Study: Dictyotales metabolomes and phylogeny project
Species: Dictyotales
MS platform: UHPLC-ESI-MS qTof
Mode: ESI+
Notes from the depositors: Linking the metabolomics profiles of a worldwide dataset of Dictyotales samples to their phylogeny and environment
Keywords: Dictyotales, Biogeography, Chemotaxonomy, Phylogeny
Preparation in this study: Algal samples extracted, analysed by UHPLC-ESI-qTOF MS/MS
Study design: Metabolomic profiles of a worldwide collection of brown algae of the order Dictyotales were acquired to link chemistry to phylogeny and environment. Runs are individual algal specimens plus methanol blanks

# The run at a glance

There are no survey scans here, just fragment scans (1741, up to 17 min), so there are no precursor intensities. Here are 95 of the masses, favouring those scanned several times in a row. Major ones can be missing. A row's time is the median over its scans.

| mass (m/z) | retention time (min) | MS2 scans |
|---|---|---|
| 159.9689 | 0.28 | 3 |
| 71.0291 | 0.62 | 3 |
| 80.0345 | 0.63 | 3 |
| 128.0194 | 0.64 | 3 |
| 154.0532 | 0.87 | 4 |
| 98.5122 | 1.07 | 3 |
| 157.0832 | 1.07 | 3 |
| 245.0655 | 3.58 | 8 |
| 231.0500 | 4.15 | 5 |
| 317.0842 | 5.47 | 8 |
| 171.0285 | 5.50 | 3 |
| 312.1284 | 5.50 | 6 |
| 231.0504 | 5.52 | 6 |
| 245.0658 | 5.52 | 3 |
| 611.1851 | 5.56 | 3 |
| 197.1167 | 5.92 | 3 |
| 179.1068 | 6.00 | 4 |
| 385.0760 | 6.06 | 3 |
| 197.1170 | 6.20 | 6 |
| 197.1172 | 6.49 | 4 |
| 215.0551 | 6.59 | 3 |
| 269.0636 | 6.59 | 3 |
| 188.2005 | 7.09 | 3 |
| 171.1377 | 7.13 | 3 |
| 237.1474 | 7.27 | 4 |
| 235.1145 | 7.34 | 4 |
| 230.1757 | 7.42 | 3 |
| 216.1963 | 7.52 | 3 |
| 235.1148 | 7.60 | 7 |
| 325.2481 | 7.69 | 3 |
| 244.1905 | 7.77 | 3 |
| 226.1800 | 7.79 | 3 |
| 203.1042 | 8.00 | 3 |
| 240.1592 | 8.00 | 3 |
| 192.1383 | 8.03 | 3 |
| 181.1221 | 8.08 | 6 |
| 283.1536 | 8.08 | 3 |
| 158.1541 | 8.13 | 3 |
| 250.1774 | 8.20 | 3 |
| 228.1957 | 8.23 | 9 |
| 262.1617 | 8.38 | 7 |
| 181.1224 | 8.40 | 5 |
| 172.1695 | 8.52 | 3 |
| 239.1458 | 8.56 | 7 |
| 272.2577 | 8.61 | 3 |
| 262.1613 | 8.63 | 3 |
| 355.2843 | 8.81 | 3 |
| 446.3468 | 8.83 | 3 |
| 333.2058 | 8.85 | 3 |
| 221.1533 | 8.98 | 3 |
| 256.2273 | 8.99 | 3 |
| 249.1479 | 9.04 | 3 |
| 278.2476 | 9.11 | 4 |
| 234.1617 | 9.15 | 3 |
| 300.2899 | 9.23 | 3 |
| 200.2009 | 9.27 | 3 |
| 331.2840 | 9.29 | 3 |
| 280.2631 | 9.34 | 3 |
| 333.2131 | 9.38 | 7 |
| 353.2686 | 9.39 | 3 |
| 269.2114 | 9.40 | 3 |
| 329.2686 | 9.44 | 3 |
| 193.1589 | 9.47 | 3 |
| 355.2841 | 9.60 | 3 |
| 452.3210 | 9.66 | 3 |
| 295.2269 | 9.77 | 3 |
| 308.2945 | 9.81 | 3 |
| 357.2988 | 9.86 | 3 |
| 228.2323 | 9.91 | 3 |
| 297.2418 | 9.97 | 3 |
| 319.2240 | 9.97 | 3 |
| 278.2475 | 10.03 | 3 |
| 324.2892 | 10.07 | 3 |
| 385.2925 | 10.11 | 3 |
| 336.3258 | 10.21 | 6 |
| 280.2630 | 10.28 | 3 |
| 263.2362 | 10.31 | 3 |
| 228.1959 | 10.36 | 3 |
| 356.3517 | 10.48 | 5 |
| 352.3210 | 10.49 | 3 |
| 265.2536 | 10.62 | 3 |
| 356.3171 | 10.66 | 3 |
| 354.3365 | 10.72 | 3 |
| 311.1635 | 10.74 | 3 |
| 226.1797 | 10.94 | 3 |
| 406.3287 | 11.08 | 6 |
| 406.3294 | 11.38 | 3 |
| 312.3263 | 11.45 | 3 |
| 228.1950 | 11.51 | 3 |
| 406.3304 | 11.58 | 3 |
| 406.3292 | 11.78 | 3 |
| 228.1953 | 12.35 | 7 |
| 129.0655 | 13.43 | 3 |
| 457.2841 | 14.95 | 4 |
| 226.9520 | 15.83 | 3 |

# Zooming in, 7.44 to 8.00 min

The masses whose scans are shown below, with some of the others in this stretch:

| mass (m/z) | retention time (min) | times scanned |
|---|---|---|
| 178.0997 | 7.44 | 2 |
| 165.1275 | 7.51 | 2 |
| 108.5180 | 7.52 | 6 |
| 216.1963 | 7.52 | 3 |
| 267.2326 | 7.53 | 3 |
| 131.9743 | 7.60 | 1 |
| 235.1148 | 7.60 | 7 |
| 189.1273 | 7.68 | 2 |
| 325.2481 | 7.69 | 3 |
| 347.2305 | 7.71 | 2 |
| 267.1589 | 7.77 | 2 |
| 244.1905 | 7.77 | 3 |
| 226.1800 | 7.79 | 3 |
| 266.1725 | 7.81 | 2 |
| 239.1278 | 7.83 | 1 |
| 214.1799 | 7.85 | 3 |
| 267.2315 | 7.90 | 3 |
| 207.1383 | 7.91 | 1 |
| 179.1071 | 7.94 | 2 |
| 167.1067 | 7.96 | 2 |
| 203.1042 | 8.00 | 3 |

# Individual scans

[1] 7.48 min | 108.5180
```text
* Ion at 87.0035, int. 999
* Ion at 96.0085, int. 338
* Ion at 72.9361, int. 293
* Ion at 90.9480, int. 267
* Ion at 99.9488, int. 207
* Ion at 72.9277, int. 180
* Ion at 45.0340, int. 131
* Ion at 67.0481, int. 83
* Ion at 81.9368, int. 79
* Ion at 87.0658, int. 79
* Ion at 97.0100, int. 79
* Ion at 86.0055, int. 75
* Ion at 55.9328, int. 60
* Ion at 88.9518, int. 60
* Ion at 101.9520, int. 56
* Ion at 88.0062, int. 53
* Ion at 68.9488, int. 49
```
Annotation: No formula scored well. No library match.

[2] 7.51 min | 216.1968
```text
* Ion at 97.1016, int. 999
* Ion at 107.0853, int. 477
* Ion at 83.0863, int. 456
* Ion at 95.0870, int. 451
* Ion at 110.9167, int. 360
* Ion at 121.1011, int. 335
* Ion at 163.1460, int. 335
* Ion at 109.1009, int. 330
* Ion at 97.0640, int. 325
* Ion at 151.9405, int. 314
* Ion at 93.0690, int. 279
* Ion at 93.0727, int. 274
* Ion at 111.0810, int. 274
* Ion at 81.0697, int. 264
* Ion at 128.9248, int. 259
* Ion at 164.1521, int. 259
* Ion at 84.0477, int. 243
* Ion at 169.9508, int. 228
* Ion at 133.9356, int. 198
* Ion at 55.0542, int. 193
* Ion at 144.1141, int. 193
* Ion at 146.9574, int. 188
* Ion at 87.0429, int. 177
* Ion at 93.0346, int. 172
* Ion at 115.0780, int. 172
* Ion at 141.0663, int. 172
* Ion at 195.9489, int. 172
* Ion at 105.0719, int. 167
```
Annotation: Ion formula C12H26NO2+; adduct and structure open. A better scan would help confirm this.

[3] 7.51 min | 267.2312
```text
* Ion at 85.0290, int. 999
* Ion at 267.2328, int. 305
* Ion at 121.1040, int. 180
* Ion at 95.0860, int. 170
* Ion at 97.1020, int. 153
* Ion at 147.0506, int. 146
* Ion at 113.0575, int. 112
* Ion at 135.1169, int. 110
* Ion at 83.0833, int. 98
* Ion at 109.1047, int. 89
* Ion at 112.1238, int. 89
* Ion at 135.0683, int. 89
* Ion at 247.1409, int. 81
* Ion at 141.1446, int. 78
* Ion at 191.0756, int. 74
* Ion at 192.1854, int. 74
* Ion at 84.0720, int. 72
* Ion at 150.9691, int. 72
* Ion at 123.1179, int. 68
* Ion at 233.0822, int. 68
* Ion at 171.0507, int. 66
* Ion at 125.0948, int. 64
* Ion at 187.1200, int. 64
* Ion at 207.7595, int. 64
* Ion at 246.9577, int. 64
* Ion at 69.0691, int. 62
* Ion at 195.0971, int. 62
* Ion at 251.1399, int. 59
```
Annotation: Ion formula C17H31O2+; adduct and structure open. Confidence 0.91.
Fragment ions: 69.0691 = C5H9+; 85.0290 = C4H5O2+; 95.0860 = C7H11+; 97.1020 = C7H13+; 135.1169 = C10H15+; 267.2328 = C17H31O2+ precursor
Chance of each structure for C17H30O2 [M+H]+: Hydroprene, CCOC(=O)C=C(C)C=CCC(C)CCCC(C)C: 46%; none of these: 54%

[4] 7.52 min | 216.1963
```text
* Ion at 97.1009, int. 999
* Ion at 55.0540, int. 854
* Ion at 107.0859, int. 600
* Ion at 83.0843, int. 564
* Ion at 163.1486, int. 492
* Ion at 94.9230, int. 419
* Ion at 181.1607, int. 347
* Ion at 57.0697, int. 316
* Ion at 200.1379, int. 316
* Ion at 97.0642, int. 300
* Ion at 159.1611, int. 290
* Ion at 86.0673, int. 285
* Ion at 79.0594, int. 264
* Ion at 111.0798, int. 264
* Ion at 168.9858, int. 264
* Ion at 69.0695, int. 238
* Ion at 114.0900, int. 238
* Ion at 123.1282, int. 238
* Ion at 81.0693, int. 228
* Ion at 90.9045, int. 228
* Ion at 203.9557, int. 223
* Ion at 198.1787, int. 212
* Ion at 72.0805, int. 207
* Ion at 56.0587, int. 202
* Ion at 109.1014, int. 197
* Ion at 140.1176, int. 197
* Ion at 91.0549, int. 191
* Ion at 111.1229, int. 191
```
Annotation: Tentative composition C12H26NO2+.

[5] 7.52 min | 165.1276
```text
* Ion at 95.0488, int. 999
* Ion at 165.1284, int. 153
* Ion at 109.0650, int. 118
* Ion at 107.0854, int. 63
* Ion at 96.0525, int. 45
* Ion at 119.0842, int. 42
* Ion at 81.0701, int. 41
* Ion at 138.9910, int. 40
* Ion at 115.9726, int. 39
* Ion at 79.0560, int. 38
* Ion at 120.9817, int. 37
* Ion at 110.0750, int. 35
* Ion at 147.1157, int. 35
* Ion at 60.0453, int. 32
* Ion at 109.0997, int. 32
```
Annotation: Ion formula C11H17O+; adduct and structure open. A better scan would help confirm this. Confidence 0.96.
Fragment ions: 81.0701 = C6H9+; 95.0488 = C6H7O+; 107.0854 = C8H11+; 109.0650 = C7H9O+; 165.1284 = C11H17O+ precursor

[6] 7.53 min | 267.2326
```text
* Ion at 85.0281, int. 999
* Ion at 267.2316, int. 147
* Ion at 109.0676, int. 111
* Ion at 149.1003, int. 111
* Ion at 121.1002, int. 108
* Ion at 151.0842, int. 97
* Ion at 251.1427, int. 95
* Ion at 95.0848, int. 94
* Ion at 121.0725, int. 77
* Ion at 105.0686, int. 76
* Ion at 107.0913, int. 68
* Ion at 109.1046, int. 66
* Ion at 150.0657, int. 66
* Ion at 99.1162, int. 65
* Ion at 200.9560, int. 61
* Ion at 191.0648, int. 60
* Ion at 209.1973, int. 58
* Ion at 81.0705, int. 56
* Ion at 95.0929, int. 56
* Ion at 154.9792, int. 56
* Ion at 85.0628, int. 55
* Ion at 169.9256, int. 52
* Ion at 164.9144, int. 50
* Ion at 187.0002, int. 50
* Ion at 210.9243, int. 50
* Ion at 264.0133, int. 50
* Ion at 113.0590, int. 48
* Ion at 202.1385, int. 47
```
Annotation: Tentative composition C17H31O2+. A better scan would help confirm this. Confidence 0.83.
Fragment ions: 81.0705 = C6H9+; 85.0281 = C4H5O2+; 95.0848 = C7H11+; 99.1162 = C7H15+; 113.0590 = C6H9O2+; 121.1002 = C9H13+; 267.2316 = C17H31O2+ precursor
Chance of each structure for C17H30O2 [M+H]+: Hydroprene, CCOC(=O)C=C(C)C=CCC(C)CCCC(C)C: 33%; none of these: 67%

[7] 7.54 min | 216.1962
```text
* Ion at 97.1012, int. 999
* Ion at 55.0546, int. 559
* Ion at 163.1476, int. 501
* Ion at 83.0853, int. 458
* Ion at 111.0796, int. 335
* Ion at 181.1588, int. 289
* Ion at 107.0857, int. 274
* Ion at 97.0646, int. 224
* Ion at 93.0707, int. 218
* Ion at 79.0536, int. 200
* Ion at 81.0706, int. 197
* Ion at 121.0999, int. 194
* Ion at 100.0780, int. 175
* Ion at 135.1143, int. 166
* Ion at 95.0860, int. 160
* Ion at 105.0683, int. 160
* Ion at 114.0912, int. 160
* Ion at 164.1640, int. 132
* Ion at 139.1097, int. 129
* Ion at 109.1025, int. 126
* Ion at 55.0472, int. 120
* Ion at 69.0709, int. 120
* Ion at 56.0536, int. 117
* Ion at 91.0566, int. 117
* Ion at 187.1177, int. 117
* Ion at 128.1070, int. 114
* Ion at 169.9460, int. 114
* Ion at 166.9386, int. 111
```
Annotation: Likely formula C12H22O2 ([M+NH4]+, ion C12H26NO2+). Confidence 0.84.
Fragment ions: 55.0546 = C4H7+; 79.0536 = C6H7+; 81.0706 = C6H9+; 83.0853 = C6H11+; 93.0707 = C7H9+; 95.0860 = C7H11+; 97.0646 = C6H9O+; 97.1012 = C7H13+; 107.0857 = C8H11+; 111.0796 = C7H11O+; 163.1476 = C12H19+; 181.1588 = C12H21O+

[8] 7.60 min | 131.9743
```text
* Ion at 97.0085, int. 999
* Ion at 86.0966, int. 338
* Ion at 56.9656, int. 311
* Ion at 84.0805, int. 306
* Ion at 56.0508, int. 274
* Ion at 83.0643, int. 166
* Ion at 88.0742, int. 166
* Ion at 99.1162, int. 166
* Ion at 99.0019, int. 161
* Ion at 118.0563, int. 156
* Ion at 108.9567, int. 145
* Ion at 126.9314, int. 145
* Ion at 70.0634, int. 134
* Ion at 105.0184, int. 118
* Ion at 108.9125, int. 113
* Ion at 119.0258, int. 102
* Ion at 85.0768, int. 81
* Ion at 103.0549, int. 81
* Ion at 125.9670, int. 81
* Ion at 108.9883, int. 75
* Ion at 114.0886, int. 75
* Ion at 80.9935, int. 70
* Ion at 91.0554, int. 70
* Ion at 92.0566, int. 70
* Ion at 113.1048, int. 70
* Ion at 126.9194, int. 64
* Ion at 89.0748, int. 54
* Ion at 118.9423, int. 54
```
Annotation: No formula scored well. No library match.

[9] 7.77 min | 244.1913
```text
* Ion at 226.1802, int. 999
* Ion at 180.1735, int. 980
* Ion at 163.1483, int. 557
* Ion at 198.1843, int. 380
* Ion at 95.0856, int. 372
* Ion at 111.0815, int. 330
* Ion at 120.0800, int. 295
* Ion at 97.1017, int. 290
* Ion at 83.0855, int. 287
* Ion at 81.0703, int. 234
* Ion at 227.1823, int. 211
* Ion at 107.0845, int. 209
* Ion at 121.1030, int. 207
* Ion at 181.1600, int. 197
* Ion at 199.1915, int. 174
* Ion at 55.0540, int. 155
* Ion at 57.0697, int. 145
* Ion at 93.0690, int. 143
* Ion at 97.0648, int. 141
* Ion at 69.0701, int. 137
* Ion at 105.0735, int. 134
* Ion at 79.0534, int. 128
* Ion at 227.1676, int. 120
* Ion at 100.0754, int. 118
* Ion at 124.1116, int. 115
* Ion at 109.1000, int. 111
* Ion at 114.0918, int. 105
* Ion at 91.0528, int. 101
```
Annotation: Likely formula C13H25NO3 ([M+H]+, ion C13H26NO3+). Confidence 0.93. Class: Fatty Acyls.
Fragment ions: 55.0540 = C4H7+; 57.0697 = C4H9+; 69.0701 = C5H9+; 79.0534 = C6H7+; 81.0703 = C6H9+; 83.0855 = C6H11+; 93.0690 = C7H9+; 95.0856 = C7H11+; 97.0648 = C6H9O+; 97.1017 = C7H13+; 100.0754 = C5H10NO+; 107.0845 = C8H11+; 114.0918 = C6H12NO+; 120.0800 = C8H10N+; 124.1116 = C8H14N+; 163.1483 = C12H19+; 198.1843 = C12H24NO+; 226.1802 = C13H24NO2+
Chance of each structure for C13H25NO3 [M+H]+: 13-amino-13-oxotridecanoic acid, NC(=O)CCCCCCCCCCCC(=O)O (in silico): 21%; none of these: 79%

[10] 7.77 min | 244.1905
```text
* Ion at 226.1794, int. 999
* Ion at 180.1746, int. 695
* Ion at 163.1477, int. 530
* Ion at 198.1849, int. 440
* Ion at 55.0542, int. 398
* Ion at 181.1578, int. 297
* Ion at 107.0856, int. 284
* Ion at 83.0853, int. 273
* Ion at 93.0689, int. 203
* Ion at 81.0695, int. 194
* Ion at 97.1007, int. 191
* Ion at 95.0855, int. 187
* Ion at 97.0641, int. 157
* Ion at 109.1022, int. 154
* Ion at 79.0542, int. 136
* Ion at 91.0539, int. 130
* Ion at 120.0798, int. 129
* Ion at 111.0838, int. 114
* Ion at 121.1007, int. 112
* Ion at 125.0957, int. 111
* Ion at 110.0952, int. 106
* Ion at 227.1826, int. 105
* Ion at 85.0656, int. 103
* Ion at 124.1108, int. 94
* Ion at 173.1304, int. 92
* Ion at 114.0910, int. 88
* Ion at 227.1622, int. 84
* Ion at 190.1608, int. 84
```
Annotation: Ion formula C13H26NO3+; adduct and structure open. Confidence 1.00. Class: Fatty Acyls.
Fragment ions: 55.0542 = C4H7+; 79.0542 = C6H7+; 81.0695 = C6H9+; 83.0853 = C6H11+; 85.0656 = C5H9O+; 91.0539 = C7H7+; 93.0689 = C7H9+; 95.0855 = C7H11+; 97.0641 = C6H9O+; 97.1007 = C7H13+; 107.0856 = C8H11+; 114.0910 = C6H12NO+; 120.0798 = C8H10N+; 121.1007 = C9H13+; 125.0957 = C8H13O+; 163.1477 = C12H19+; 180.1746 = C12H22N+; 181.1578 = C12H21O+; 198.1849 = C12H24NO+; 226.1794 = C13H24NO2+

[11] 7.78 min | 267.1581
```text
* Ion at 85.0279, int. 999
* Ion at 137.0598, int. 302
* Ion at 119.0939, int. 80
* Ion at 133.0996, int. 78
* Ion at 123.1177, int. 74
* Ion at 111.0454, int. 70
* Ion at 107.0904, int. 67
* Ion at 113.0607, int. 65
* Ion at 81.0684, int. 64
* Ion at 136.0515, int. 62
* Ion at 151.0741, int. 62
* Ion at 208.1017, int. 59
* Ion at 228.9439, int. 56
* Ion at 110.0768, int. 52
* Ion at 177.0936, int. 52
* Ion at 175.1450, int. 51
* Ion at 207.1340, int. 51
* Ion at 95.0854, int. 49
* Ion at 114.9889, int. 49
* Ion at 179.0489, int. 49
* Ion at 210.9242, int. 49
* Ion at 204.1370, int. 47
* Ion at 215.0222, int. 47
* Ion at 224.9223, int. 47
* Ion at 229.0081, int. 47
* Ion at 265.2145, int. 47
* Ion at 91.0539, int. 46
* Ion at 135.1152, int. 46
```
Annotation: Ion formula C15H23O4+; adduct and structure open. Confidence 0.98.
Fragment ions: 85.0279 = C4H5O2+; 91.0539 = C7H7+; 95.0854 = C7H11+; 123.1177 = C9H15+; 137.0598 = C8H9O2+

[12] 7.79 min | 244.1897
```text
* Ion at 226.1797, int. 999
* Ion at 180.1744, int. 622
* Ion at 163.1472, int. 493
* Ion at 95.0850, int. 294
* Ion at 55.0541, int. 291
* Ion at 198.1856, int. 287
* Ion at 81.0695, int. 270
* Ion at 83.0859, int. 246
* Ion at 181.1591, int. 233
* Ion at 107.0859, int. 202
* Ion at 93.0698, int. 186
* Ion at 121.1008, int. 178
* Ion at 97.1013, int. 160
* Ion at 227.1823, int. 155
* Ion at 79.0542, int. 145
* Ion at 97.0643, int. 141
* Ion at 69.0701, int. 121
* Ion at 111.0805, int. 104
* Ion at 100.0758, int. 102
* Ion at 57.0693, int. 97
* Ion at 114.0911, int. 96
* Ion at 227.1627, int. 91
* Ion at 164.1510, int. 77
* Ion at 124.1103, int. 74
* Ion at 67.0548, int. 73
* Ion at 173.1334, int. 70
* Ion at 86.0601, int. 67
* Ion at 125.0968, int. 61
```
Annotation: Ion formula C13H26NO3+; adduct and structure open. Confidence 1.00. Class: Fatty Acyls.
Fragment ions: 55.0541 = C4H7+; 57.0693 = C4H9+; 67.0548 = C5H7+; 69.0701 = C5H9+; 79.0542 = C6H7+; 81.0695 = C6H9+; 83.0859 = C6H11+; 86.0601 = C4H8NO+; 93.0698 = C7H9+; 95.0850 = C7H11+; 97.0643 = C6H9O+; 97.1013 = C7H13+; 100.0758 = C5H10NO+; 107.0859 = C8H11+; 111.0805 = C7H11O+; 114.0911 = C6H12NO+; 121.1008 = C9H13+; 125.0968 = C8H13O+; 163.1472 = C12H19+; 173.1334 = C13H17+; 180.1744 = C12H22N+; 181.1591 = C12H21O+; 198.1856 = C12H24NO+; 226.1797 = C13H24NO2+

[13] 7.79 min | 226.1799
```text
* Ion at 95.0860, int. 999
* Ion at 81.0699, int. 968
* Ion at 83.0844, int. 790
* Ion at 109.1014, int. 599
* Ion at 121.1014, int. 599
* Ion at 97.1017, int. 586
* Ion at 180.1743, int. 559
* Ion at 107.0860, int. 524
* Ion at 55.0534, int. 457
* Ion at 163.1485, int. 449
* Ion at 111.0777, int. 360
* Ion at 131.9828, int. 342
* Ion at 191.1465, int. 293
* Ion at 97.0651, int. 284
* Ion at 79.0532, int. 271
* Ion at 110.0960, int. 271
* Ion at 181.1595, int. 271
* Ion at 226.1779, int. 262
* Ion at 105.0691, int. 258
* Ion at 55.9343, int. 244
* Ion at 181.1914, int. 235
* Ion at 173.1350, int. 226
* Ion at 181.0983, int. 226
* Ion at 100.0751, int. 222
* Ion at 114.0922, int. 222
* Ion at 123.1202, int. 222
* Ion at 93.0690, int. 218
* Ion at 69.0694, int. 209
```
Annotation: Elutes with scan 9, and the two masses fit one molecule, C13H25NO3, as [M+H]+ there and [M+H-H2O]+ here. The ion is then C13H24NO2+.
Fragment ions: 55.0534 = C4H7+; 69.0694 = C5H9+; 81.0699 = C6H9+; 93.0690 = C7H9+; 95.0860 = C7H11+; 97.0651 = C6H9O+; 97.1017 = C7H13+; 105.0691 = C8H9+; 107.0860 = C8H11+; 109.1014 = C8H13+; 121.1014 = C9H13+; 163.1485 = C12H19+; 180.1743 = C12H22N+; 181.1595 = C12H21O+; 226.1779 = C13H24NO2+ precursor

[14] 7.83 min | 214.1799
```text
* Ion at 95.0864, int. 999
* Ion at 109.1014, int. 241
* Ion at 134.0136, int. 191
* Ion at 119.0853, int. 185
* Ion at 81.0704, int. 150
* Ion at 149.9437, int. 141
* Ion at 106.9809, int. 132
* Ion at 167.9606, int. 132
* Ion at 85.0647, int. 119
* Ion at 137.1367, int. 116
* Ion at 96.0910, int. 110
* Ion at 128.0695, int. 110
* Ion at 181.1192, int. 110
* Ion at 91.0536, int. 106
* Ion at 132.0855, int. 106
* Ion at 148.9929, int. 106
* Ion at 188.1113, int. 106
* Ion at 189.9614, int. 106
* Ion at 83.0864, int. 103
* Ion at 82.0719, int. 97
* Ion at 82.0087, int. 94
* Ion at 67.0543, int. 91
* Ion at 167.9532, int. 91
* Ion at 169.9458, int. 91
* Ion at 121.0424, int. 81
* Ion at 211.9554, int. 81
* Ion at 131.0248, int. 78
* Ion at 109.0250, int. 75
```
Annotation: Ion formula C12H24NO2+; adduct and structure open. Confidence 0.96.
Fragment ions: 67.0543 = C5H7+; 81.0704 = C6H9+; 83.0864 = C6H11+; 85.0647 = C5H9O+; 91.0536 = C7H7+; 95.0864 = C7H11+; 109.1014 = C8H13+; 119.0853 = C9H11+

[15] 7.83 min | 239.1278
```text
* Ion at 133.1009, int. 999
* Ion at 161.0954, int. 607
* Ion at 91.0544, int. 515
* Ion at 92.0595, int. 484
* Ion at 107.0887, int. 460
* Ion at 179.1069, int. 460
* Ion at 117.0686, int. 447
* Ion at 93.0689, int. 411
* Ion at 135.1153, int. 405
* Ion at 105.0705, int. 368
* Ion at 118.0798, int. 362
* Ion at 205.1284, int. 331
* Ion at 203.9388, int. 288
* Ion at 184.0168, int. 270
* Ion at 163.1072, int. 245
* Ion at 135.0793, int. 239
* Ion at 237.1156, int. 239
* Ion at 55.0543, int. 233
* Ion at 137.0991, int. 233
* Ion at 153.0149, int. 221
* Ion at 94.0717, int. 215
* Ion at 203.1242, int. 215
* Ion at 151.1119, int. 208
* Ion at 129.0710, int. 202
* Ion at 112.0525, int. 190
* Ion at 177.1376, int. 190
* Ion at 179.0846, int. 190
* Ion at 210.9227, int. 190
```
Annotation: Ion formula C13H19O4+; adduct and structure open. Much of the strong signal is not assigned to this ion.

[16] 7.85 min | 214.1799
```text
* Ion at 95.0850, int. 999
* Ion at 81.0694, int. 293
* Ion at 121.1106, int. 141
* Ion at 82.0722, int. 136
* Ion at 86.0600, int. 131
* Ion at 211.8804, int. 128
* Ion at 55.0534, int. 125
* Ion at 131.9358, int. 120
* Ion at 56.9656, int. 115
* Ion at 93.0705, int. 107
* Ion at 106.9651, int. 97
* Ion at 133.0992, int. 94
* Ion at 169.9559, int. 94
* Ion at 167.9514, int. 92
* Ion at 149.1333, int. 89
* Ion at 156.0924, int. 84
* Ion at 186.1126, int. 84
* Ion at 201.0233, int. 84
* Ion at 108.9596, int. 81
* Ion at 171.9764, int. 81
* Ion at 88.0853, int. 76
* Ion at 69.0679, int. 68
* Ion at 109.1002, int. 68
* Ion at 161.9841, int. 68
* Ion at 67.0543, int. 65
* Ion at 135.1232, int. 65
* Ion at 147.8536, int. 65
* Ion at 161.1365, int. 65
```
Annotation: Ion formula C12H24NO2+; adduct and structure open. Confidence 0.92.
Fragment ions: 55.0534 = C4H7+; 67.0543 = C5H7+; 81.0694 = C6H9+; 93.0705 = C7H9+; 95.0850 = C7H11+; 109.1002 = C8H13+; 149.1333 = C11H17+

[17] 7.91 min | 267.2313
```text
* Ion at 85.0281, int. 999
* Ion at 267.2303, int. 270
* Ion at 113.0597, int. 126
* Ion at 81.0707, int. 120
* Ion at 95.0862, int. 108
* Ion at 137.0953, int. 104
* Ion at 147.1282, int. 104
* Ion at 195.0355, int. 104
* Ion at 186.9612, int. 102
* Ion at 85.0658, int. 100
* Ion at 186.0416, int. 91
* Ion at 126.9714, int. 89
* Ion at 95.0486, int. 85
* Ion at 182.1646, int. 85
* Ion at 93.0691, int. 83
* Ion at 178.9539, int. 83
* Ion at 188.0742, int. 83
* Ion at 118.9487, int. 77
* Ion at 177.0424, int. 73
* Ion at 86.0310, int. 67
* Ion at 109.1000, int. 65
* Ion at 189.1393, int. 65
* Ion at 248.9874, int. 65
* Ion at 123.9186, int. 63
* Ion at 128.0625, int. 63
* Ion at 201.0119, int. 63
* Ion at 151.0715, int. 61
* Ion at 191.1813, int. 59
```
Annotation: Ion formula C17H31O2+; adduct and structure open. Confidence 0.97. Class: Prenol lipids.
Fragment ions: 81.0707 = C6H9+; 85.0281 = C4H5O2+; 93.0691 = C7H9+; 95.0486 = C6H7O+; 95.0862 = C7H11+; 113.0597 = C6H9O2+; 137.0953 = C9H13O+; 267.2303 = C17H31O2+ precursor
Chance of each structure for C17H30O2 [M+H]+: Hydroprene, CCOC(=O)C=C(C)C=CCC(C)CCCC(C)C: 49%; none of these: 51%

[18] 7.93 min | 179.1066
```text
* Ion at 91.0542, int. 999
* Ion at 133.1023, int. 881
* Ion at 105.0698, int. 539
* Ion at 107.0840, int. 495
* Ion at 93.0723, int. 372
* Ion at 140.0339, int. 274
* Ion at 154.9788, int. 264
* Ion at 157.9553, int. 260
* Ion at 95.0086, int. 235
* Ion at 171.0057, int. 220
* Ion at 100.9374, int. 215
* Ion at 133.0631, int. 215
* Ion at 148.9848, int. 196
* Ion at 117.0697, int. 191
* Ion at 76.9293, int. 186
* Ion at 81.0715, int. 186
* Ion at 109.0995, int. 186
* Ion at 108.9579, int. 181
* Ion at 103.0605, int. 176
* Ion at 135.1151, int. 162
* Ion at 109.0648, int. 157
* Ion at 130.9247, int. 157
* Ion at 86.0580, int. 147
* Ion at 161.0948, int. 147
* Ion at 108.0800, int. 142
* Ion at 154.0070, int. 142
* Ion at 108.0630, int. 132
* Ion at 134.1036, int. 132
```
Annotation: Ion formula C11H15O2+; adduct and structure open. Much of the strong signal is not assigned to this ion.

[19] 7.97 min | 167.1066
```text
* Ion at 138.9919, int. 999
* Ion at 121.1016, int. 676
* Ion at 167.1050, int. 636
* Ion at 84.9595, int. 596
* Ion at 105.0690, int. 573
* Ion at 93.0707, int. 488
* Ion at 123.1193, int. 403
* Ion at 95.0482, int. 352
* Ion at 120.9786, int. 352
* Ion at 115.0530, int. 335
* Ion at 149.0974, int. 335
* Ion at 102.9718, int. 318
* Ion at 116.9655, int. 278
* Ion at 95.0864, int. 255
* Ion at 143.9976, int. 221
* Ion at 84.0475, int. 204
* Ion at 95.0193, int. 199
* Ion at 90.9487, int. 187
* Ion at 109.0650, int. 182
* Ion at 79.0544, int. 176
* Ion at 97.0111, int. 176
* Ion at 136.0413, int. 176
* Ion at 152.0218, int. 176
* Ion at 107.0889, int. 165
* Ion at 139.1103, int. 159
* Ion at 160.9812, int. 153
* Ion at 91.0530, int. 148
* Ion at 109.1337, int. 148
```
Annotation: Losses from the precursor: H2O to 149.0974, CH2O2 to 121.1016. Low-mass fragments fit 121.1016 C9H13+, 109.0650 C7H9O+, 105.0690 C8H9+, 95.0864 C7H11+, 93.0707 C7H9+, 79.0544 C6H7+. No formula scored well. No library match.

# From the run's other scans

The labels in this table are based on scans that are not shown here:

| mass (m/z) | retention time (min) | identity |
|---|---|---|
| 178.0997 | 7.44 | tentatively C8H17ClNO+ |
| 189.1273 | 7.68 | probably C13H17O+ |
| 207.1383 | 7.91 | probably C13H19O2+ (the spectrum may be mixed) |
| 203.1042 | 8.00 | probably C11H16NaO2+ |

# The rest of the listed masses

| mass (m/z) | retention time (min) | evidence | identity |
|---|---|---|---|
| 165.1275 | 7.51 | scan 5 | probably C11H17O+ |
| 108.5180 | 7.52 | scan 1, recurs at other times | not assigned (perhaps background, or a peak's tail) |
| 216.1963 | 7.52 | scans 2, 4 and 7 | probably C12H22O2 [M+NH4]+ |
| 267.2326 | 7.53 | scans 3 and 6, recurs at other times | C17H31O2+ (perhaps background, or a peak's tail) |
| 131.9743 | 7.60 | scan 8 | not assigned |
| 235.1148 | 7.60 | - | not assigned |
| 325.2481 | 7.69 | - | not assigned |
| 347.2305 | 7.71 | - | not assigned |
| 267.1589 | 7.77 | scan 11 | C15H23O4+ |
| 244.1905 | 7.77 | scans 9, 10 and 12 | probably C13H25NO3 [M+H]+ |
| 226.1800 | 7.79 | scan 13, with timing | probably [M+H-H2O]+ of the molecule that gives 244.1905 (C13H25NO3) |
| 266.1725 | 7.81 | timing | probably [M+Na]+ of the molecule that gives 244.1905 (C13H25NO3) |
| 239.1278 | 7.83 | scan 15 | probably C13H19O4+ (the spectrum may be mixed) |
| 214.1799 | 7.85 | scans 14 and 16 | C12H24NO2+ |
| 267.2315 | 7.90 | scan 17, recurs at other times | C17H31O2+ (perhaps background, or a peak's tail) |
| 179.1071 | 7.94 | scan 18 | probably C11H15O2+ (the spectrum may be mixed) |
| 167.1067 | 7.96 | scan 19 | not assigned |

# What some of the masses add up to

- At 7.77 min, 3 masses probably come from one molecule, C13H25NO3: 244.1905 [M+H]+, 266.1725 [M+Na]+ and 226.1800 [M+H-H2O]+.